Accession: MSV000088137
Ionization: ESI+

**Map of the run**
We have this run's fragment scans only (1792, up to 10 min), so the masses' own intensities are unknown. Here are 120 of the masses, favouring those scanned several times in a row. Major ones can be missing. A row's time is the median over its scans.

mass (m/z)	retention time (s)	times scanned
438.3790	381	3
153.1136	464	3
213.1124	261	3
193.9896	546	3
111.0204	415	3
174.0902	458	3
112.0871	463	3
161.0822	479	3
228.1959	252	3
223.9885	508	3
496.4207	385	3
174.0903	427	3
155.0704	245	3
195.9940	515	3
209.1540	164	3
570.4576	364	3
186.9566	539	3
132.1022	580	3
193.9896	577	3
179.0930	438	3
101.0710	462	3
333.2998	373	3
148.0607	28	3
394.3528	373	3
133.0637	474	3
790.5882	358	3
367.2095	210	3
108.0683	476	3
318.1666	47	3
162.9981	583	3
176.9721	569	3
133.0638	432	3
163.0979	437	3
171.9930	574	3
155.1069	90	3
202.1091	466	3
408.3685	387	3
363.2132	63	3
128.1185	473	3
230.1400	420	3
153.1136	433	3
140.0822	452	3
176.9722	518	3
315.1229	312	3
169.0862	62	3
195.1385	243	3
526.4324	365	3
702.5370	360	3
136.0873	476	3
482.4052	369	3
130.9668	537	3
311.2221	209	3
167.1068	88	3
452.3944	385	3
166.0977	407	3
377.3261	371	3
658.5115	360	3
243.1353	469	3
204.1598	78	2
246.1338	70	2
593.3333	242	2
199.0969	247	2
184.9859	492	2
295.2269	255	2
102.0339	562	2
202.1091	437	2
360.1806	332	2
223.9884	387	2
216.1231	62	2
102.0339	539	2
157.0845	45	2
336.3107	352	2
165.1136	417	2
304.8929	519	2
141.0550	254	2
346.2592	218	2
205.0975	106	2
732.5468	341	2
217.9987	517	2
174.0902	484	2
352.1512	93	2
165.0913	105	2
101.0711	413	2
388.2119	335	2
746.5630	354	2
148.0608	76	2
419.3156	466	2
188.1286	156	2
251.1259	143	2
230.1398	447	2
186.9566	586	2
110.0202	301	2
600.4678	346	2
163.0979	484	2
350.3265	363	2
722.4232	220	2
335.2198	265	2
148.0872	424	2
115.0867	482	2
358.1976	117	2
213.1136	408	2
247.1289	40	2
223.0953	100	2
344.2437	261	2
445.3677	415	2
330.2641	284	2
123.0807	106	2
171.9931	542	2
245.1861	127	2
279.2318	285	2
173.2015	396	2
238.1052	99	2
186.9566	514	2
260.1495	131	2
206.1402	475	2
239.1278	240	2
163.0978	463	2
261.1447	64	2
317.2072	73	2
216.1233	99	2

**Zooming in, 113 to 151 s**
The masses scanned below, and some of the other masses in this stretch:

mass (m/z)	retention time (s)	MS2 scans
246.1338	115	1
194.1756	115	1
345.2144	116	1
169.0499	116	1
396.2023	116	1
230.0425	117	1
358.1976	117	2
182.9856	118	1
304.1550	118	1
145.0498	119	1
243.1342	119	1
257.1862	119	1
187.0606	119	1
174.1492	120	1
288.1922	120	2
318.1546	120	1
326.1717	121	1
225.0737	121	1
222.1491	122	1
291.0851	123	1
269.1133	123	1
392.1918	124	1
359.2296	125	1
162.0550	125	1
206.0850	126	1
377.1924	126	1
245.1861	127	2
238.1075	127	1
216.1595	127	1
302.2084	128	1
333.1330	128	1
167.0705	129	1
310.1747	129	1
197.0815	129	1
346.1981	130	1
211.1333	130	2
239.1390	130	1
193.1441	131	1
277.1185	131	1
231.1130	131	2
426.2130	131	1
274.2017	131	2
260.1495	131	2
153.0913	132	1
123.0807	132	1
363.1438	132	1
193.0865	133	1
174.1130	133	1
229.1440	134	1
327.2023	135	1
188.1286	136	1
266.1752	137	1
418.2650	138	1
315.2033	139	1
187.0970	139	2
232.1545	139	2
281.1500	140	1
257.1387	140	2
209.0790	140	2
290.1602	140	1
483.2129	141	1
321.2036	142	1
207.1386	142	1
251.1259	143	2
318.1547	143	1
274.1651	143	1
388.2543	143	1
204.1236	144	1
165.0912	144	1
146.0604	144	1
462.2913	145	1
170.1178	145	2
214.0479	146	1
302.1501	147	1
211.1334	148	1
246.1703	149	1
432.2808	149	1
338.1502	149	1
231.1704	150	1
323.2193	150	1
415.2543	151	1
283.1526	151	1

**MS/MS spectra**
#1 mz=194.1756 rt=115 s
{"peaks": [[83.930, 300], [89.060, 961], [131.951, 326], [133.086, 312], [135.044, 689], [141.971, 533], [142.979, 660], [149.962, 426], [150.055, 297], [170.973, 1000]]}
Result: Unknown.

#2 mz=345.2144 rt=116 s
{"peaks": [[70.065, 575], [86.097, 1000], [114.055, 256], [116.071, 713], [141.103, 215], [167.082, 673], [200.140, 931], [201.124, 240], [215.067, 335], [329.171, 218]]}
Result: [M+H]+ of C15H28N4O5; a weak lead is Asn-Ile-Val, CCC(C)C(NC(=O)C(N)CC(N)=O)C(=O)NC(C(=O)O)C(C)C or something close to it.
Candidates for C15H28N4O5 [M+H]+, with the chance of each:
- Asn-Ile-Val, CCC(C)C(NC(=O)C(N)CC(N)=O)C(=O)NC(C(=O)O)C(C)C, p=29%
- Asn-Leu-Val, CC(C)CC(NC(=O)C(N)CC(N)=O)C(=O)NC(C(=O)O)C(C)C, p=7%
- none of these, p=64%
Peaks:
- 70.065 = C4H8N+
- 86.097 = C5H12N+
- 114.055 = C5H8NO2+
- 116.071 = C5H10NO2+
- 141.103 = C7H13N2O+
- 167.082 = C8H11N2O2+
- 200.140 = C9H18N3O2+
- 201.124 = C9H17N2O3+
- 215.067 = C8H11N2O5+

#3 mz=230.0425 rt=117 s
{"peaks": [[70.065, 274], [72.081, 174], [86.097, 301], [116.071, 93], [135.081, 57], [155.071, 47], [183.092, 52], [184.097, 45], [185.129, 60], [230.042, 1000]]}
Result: Ion formula C10H9NNaO4+; adduct and structure open. This ion alone may not settle the call.

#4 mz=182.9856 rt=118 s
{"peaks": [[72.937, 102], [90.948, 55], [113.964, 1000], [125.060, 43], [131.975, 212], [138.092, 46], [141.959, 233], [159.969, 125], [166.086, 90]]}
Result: Reads as inorganic or metal-containing ion.

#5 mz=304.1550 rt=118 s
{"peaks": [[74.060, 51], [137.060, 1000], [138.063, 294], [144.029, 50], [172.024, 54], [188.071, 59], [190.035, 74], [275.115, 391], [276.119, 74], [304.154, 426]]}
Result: Ranked ion formulas (unconfirmed): C17H22NO4+, score 0.30. Fragments with one fitting formula: 144.029 C5H6NO4+, 137.060 C8H9O2+, 74.060 C3H8NO+.

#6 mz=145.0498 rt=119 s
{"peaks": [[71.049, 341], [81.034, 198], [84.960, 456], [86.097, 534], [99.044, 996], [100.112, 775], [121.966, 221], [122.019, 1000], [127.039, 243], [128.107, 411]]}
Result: Mass differences fit H2O to 127.039, CH2O2 to 99.044, CH2O2 + H2O to 81.034, C2H2O3 to 71.049. Fragments with one fitting formula: 127.039 C6H7O3+, 99.044 C5H7O2+, 81.034 C5H5O+, 71.049 C4H7O+.

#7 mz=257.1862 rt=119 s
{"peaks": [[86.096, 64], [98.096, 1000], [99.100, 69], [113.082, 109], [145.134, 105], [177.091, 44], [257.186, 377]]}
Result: C13H25N2O3+; most likely C13H24N2O3 as [M+H]+. No structure assigned. Likely class: Carboxylic acids and derivatives.
Peaks:
- 86.096 = C5H12N+
- 98.096 = C6H12N+
- 145.134 = C7H17N2O+
- 257.186 = C13H25N2O3+ (precursor)

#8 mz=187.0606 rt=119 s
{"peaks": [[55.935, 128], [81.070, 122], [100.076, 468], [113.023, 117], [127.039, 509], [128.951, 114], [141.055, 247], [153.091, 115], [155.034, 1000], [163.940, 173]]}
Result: Mass differences fit CH4O to 155.034, CH2O2 to 141.055, C2H4O2 to 127.039. Fragments with one fitting formula: 155.034 C7H7O4+, 141.055 C7H9O3+, 127.039 C6H7O3+, 113.023 C5H5O3+, 81.070 C6H9+.

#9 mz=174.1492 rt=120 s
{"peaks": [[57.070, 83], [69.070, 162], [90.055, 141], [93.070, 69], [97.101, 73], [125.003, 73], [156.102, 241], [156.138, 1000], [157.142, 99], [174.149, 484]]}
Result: Tentatively 9-aminononanoic acid, NCCCCCCCCC(=O)O (C9H19NO2, [M+H]+).
Candidates for C9H19NO2 [M+H]+, with the chance of each:
- 9-aminononanoic acid, NCCCCCCCCC(=O)O, p=64%
- none of these, p=36%
Peaks:
- 57.070 = C4H9+
- 69.070 = C5H9+
- 90.055 = C3H8NO2+
- 93.070 = C7H9+
- 97.101 = C7H13+
- 156.138 = C9H18NO+
- 174.149 = C9H20NO2+ (precursor)

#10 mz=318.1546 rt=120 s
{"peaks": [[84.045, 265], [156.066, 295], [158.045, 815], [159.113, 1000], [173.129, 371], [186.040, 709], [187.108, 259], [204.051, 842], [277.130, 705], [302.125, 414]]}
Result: Tentative composition C14H24NO7+.
Peaks:
- 84.045 = C4H6NO+
- 156.066 = C7H10NO3+
- 158.045 = C6H8NO4+
- 186.040 = C7H8NO5+
- 204.051 = C7H10NO6+
- 302.125 = C13H20NO7+

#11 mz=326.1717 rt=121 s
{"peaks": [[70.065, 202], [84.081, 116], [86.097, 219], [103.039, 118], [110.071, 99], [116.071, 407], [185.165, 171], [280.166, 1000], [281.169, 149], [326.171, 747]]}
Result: C15H24N3O5+; most likely C15H23N3O5 as [M+H]+. No structure assigned.
Peaks:
- 70.065 = C4H8N+
- 84.081 = C5H10N+
- 86.097 = C5H12N+
- 103.039 = C4H7O3+
- 110.071 = C5H8N3+
- 116.071 = C5H10NO2+
- 185.165 = C10H21N2O+
- 280.166 = C14H22N3O3+
- 326.171 = C15H24N3O5+ (precursor)

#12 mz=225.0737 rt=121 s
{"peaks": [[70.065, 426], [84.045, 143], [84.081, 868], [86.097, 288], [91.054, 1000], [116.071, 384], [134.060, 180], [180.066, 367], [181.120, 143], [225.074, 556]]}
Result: Fragments with one fitting formula: 116.071 C5H10NO2+, 84.045 C4H6NO+, 70.065 C4H8N+. Possible markers: 70.065 (proline immonium).

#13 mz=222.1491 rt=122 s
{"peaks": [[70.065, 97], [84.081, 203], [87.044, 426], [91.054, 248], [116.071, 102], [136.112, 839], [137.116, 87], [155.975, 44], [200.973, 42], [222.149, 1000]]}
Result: Ion formula C13H20NO2+; adduct and structure open.
Peaks:
- 70.065 = C4H8N+
- 84.081 = C5H10N+
- 87.044 = C4H7O2+
- 91.054 = C7H7+
- 116.071 = C5H10NO2+
- 136.112 = C9H14N+
- 222.149 = C13H20NO2+ (precursor)

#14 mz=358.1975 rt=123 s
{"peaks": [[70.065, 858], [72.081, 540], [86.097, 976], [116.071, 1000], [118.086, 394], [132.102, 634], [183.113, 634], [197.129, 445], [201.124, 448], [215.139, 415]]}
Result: C16H28N3O6+; most likely C16H27N3O6 as [M+H]+. No structure assigned. Likely class: Carboxylic acids and derivatives.
Peaks:
- 70.065 = C4H8N+
- 72.081 = C4H10N+
- 86.097 = C5H12N+
- 116.071 = C5H10NO2+
- 118.086 = C5H12NO2+
- 132.102 = C6H14NO2+
- 183.113 = C9H15N2O2+
- 197.129 = C10H17N2O2+
- 201.124 = C9H17N2O3+
- 215.139 = C10H19N2O3+

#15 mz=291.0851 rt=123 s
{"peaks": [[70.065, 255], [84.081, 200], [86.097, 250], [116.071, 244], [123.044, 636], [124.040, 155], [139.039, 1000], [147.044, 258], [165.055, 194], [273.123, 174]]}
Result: Fragments with one fitting formula: 139.039 C7H7O3+, 124.040 C6H6NO2+, 123.044 C7H7O2+, 116.071 C5H10NO2+, 86.097 C5H12N+, 84.081 C5H10N+, 70.065 C4H8N+. Possible markers: 86.097 (leucine or isoleucine immonium), 84.081 (lysine or pipecolate immonium), 70.065 (proline immonium).

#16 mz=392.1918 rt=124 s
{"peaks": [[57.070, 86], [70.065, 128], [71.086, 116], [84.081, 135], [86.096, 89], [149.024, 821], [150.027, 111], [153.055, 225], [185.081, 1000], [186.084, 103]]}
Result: C17H30NO9+; most likely C17H26O9 as [M+NH4]+. No structure assigned.
Peaks:
- 57.070 = C4H9+
- 71.086 = C5H11+
- 149.024 = C8H5O3+
- 153.055 = C8H9O3+
- 185.081 = C9H13O4+

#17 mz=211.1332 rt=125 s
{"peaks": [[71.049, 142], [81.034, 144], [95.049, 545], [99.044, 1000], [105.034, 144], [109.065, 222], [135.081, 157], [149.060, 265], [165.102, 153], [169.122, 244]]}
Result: C12H19O3+; most likely C12H18O3 as [M+H]+. No structure assigned.
Peaks:
- 71.049 = C4H7O+
- 81.034 = C5H5O+
- 95.049 = C6H7O+
- 99.044 = C5H7O2+
- 105.034 = C7H5O+
- 109.065 = C7H9O+
- 135.081 = C9H11O+
- 149.060 = C9H9O2+
- 169.122 = C10H17O2+

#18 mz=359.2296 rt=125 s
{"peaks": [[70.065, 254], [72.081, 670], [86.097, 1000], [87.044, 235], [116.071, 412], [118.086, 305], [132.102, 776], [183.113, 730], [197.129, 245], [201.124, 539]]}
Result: [M+H]+ of C16H30N4O5; a weak lead is Gln-Val-Leu, CC(C)CC(NC(=O)C(NC(=O)C(N)CCC(N)=O)C(C)C)C(=O)O or something close to it.
Candidates for C16H30N4O5 [M+H]+, with the chance of each:
- Gln-Val-Leu, CC(C)CC(NC(=O)C(NC(=O)C(N)CCC(N)=O)C(C)C)C(=O)O, p=33%
- Gln-Val-Ile, CCC(C)C(NC(=O)C(NC(=O)C(N)CCC(N)=O)C(C)C)C(=O)O, p=12%
- none of these, p=55%
Peaks:
- 70.065 = C4H8N+
- 72.081 = C4H10N+
- 86.097 = C5H12N+
- 87.044 = C4H7O2+
- 116.071 = C5H10NO2+
- 118.086 = C5H12NO2+
- 132.102 = C6H14NO2+
- 183.113 = C9H15N2O2+
- 197.129 = C10H17N2O2+
- 201.124 = C9H17N2O3+

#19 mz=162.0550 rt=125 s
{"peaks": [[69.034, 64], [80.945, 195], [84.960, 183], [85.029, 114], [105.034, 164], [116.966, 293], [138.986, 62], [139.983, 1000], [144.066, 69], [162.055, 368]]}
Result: Tentative composition C9H8NO2+. Much of the strong signal is not assigned to this ion.

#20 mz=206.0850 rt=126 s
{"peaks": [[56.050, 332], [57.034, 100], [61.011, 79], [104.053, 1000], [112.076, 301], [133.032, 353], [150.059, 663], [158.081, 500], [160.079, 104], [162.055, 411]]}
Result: Level 2: C8H15NO3S | [M+H]+ | CCC(=O)NC(CCSC)C(=O)O.
Peaks:
- 56.050 = C3H6N+
- 57.034 = C3H5O+
- 61.011 = C2H5S+
- 104.053 = C4H10NS+
- 112.076 = C6H10NO+
- 133.032 = C5H9O2S+
- 150.059 = C5H12NO2S+
- 158.081 = C7H12NO3+
- 160.079 = C7H14NOS+

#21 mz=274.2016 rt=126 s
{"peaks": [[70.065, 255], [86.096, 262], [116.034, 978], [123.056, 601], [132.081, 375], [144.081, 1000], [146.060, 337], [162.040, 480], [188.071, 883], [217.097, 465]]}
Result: Tentative composition C14H28NO4+. A better scan would help confirm this.
Peaks:
- 70.065 = C4H8N+
- 86.096 = C5H12N+
- 116.034 = C4H6NO3+
- 132.081 = C9H10N+
- 144.081 = C10H10N+

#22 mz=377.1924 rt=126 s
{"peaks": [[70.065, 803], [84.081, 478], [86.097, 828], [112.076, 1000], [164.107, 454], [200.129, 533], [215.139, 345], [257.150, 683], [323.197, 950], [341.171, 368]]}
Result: C16H29N2O8+; most likely C16H28N2O8 as [M+H]+. No structure assigned.
Peaks:
- 70.065 = C4H8N+
- 84.081 = C5H10N+
- 86.097 = C5H12N+
- 112.076 = C6H10NO+
- 164.107 = C10H14NO+
- 200.129 = C10H18NO3+
- 215.139 = C10H19N2O3+
- 257.150 = C12H21N2O4+
- 341.171 = C16H25N2O6+

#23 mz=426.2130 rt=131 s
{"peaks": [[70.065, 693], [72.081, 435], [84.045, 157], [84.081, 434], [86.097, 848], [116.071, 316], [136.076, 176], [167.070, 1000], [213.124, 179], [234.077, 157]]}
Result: Ion formula C21H32NO8+; adduct and structure open.
Peaks:
- 167.070 = C9H11O3+
- 234.077 = C12H12NO4+

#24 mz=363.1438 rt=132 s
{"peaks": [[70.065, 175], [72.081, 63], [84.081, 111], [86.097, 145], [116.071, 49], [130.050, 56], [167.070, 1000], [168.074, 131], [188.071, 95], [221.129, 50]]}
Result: Fragments with one fitting formula: 130.050 C5H8NO3+, 86.097 C5H12N+, 84.081 C5H10N+, 72.081 C4H10N+, 70.065 C4H8N+. Possible markers: 70.065 (proline immonium).

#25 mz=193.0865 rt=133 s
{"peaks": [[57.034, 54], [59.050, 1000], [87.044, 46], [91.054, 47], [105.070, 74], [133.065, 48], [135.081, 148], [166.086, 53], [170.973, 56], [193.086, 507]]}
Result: Ion formula C11H13O3+; adduct and structure open.
Peaks:
- 57.034 = C3H5O+
- 59.050 = C3H7O+
- 87.044 = C4H7O2+
- 91.054 = C7H7+
- 105.070 = C8H9+
- 133.065 = C9H9O+
- 135.081 = C9H11O+
- 193.086 = C11H13O3+ (precursor)

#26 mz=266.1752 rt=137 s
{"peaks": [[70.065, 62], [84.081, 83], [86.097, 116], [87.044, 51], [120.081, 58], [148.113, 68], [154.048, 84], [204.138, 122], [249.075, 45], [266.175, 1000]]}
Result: Ion formula C15H24NO3+; adduct and structure open.
Peaks:
- 70.065 = C4H8N+
- 84.081 = C5H10N+
- 86.097 = C5H12N+
- 87.044 = C4H7O2+
- 120.081 = C8H10N+
- 148.113 = C10H14N+
- 204.138 = C13H18NO+
- 266.175 = C15H24NO3+ (precursor)

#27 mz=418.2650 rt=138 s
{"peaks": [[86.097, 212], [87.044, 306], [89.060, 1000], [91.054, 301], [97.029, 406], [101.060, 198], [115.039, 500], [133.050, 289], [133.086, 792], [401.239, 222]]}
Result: Ion formula C17H40NO10+; adduct and structure open.
Peaks:
- 87.044 = C4H7O2+
- 89.060 = C4H9O2+
- 91.054 = C7H7+
- 97.029 = C5H5O2+
- 101.060 = C5H9O2+
- 115.039 = C5H7O3+
- 133.050 = C5H9O4+
- 133.086 = C6H13O3+
- 401.239 = C17H37O10+

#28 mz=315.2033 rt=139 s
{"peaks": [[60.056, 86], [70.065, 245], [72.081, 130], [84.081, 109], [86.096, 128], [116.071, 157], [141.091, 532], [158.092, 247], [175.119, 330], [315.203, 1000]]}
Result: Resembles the [M+H]+ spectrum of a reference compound (CCCC=CC(=O)NC(CCCNC(=N)N)C(=O)O, m/z 271.1765); the precursor differs by +C2H4O. That gives C14H26N4O4 ([M+H]+). The link is tentative.
Peaks:
- 70.065 = C4H8N+
- 72.081 = C4H10N+
- 84.081 = C5H10N+
- 86.096 = C5H12N+
- 116.071 = C5H10NO2+
- 141.091 = C8H13O2+
- 158.092 = C6H12N3O2+
- 175.119 = C6H15N4O2+
- 315.203 = C14H27N4O4+ (precursor)

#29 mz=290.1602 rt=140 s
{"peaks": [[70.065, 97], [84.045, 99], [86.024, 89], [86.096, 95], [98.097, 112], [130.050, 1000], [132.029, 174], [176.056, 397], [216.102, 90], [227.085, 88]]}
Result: C13H24NO6+; most likely C13H23NO6 as [M+H]+. No structure assigned.
Peaks:
- 70.065 = C4H8N+
- 84.045 = C4H6NO+
- 86.024 = C3H4NO2+
- 86.096 = C5H12N+
- 98.097 = C6H12N+
- 130.050 = C5H8NO3+
- 132.029 = C4H6NO4+
- 176.056 = C6H10NO5+

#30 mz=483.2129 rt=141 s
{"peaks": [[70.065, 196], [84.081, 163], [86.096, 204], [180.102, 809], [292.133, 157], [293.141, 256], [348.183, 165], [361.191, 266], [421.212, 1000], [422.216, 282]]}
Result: C26H31N2O7+; most likely C26H30N2O7 as [M+H]+. No structure assigned. A better scan would help confirm this.
Peaks:
- 70.065 = C4H8N+
- 84.081 = C5H10N+
- 86.096 = C5H12N+
- 180.102 = C10H14NO2+
- 292.133 = C19H18NO2+
- 293.141 = C19H19NO2+•
- 348.183 = C22H24N2O2+•
- 361.191 = C23H25N2O2+
- 421.212 = C25H29N2O4+

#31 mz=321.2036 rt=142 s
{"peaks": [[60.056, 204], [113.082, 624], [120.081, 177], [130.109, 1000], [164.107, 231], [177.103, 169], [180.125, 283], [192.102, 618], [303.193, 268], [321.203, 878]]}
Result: Tentative composition C15H25N6O2+.
Peaks:
- 113.082 = C4H9N4+
- 120.081 = C8H10N+
- 164.107 = C10H14NO+
- 177.103 = C10H13N2O+
- 180.125 = C8H14N5+
- 192.102 = C11H14NO2+
- 303.193 = C15H23N6O+
- 321.203 = C15H25N6O2+ (precursor)

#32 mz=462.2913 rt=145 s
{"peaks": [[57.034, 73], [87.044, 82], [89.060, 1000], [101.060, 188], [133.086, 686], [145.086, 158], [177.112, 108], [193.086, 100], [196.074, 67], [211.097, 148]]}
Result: C19H44NO11+; most likely C19H40O11 as [M+NH4]+. No structure assigned. Likely class: Glycerolipids.
Candidates for C19H40O11 [M+NH4]+, with the chance of each:
- OCCOCCOCCOCCOCC(O)COCCOCCOCCOCCO (in silico), p=6%
- OCCOCCOCCOCCOCCOCC(O)COCCOCCOCCO (in silico), p=5%
- none of these, p=89%
Peaks:
- 57.034 = C3H5O+
- 87.044 = C4H7O2+
- 89.060 = C4H9O2+
- 101.060 = C5H9O2+
- 133.086 = C6H13O3+
- 145.086 = C7H13O3+
- 177.112 = C8H17O4+
- 193.086 = C11H13O3+
- 211.097 = C11H15O4+

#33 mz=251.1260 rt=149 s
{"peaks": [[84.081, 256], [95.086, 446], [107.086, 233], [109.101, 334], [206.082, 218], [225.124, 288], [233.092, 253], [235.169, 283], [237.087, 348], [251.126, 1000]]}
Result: Fragments with one fitting formula: 109.101 C8H13+, 107.086 C8H11+, 95.086 C7H11+, 84.081 C5H10N+. Possible markers: 84.081 (lysine or pipecolate immonium).

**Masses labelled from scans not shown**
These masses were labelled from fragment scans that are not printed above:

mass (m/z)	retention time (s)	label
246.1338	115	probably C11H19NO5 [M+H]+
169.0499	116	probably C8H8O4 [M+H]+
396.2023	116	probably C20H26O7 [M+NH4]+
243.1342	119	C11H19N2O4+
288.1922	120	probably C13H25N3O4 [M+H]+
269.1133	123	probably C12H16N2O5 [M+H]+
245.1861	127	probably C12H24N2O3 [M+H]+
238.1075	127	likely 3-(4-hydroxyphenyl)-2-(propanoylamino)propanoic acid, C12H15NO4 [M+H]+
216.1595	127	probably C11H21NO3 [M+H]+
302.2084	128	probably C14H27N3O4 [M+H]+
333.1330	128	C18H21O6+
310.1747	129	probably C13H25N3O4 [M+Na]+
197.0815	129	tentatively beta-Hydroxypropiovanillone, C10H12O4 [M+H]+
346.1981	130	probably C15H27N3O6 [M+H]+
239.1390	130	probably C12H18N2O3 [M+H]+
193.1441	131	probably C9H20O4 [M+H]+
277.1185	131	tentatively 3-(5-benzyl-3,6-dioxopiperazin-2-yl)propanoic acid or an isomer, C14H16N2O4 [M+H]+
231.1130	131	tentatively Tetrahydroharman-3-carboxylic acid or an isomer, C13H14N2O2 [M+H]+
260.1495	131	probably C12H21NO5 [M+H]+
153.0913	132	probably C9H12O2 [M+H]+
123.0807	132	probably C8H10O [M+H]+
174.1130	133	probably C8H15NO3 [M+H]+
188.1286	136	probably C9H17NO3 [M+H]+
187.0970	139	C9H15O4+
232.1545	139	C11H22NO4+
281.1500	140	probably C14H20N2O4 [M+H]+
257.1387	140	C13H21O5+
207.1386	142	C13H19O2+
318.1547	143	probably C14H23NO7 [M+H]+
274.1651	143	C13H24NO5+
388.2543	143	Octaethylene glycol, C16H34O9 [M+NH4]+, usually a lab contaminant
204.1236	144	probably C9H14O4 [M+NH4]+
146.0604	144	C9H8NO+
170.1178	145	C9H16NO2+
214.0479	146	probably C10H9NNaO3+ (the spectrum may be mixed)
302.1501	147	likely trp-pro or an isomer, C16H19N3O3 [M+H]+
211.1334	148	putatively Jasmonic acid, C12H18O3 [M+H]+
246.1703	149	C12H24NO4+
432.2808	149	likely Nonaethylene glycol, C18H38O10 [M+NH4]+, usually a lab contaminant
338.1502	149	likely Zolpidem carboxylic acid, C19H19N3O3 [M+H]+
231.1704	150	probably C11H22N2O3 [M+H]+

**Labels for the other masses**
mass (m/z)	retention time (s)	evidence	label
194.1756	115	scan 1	unknown
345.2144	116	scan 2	tentatively Asn-Ile-Val or an isomer, C15H28N4O5 [M+H]+
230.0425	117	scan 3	probably C10H9NNaO4+
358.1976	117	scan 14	probably C16H27N3O6 [M+H]+
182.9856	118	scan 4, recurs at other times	probably an inorganic or metal-containing ion (perhaps background, or a peak's tail)
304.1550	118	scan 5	unknown
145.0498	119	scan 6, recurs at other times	unknown (perhaps background, or a peak's tail)
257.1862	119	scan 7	probably C13H24N2O3 [M+H]+
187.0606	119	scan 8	unknown
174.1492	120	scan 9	tentatively 9-aminononanoic acid, C9H19NO2 [M+H]+
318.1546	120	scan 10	tentatively C14H24NO7+
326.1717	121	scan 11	probably C15H23N3O5 [M+H]+
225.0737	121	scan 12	unknown
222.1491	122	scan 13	C13H20NO2+
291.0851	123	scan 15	unknown
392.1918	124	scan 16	probably C17H26O9 [M+NH4]+
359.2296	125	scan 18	tentatively Gln-Val-Leu or an isomer, C16H30N4O5 [M+H]+
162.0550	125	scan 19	tentatively C9H8NO2+ (the spectrum may be mixed)
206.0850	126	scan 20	putatively CCC(=O)NC(CCSC)C(=O)O, C8H15NO3S [M+H]+
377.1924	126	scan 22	probably C16H28N2O8 [M+H]+
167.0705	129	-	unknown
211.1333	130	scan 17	probably C12H18O3 [M+H]+
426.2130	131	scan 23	C21H32NO8+
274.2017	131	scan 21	tentatively C14H28NO4+
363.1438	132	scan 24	unknown
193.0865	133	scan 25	C11H13O3+
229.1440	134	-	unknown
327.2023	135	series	probably a PEG-type polymer or detergent, in a series 44.026 Da apart in neutral mass
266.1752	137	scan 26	C15H24NO3+
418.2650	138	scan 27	C17H40NO10+, in a PEG-type series, so probably a contaminant
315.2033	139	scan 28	probably C14H26N4O4 [M+H]+
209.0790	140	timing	probably [M+Na]+ of the molecule that gives 204.1236 (C9H14O4)
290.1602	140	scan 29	probably C13H23NO6 [M+H]+
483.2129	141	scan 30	probably C26H30N2O7 [M+H]+
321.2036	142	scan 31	tentatively C15H25N6O2+
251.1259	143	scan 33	unknown
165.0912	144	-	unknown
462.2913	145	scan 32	probably C19H40O11 [M+NH4]+, in a PEG-type series, so probably a contaminant
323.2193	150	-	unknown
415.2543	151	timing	probably [M+H]+ of the molecule that gives 432.2808 (likely Nonaethylene glycol), usually a lab contaminant
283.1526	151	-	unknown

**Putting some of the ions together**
- At 144 s, 2 masses probably come from one molecule, C9H14O4: 204.1236 [M+NH4]+ and 209.0790 [M+Na]+.
- At 149 s, 2 masses probably come from one molecule, likely Nonaethylene glycol (C18H38O10), usually a lab contaminant: 432.2808 [M+NH4]+ and 415.2543 [M+H]+.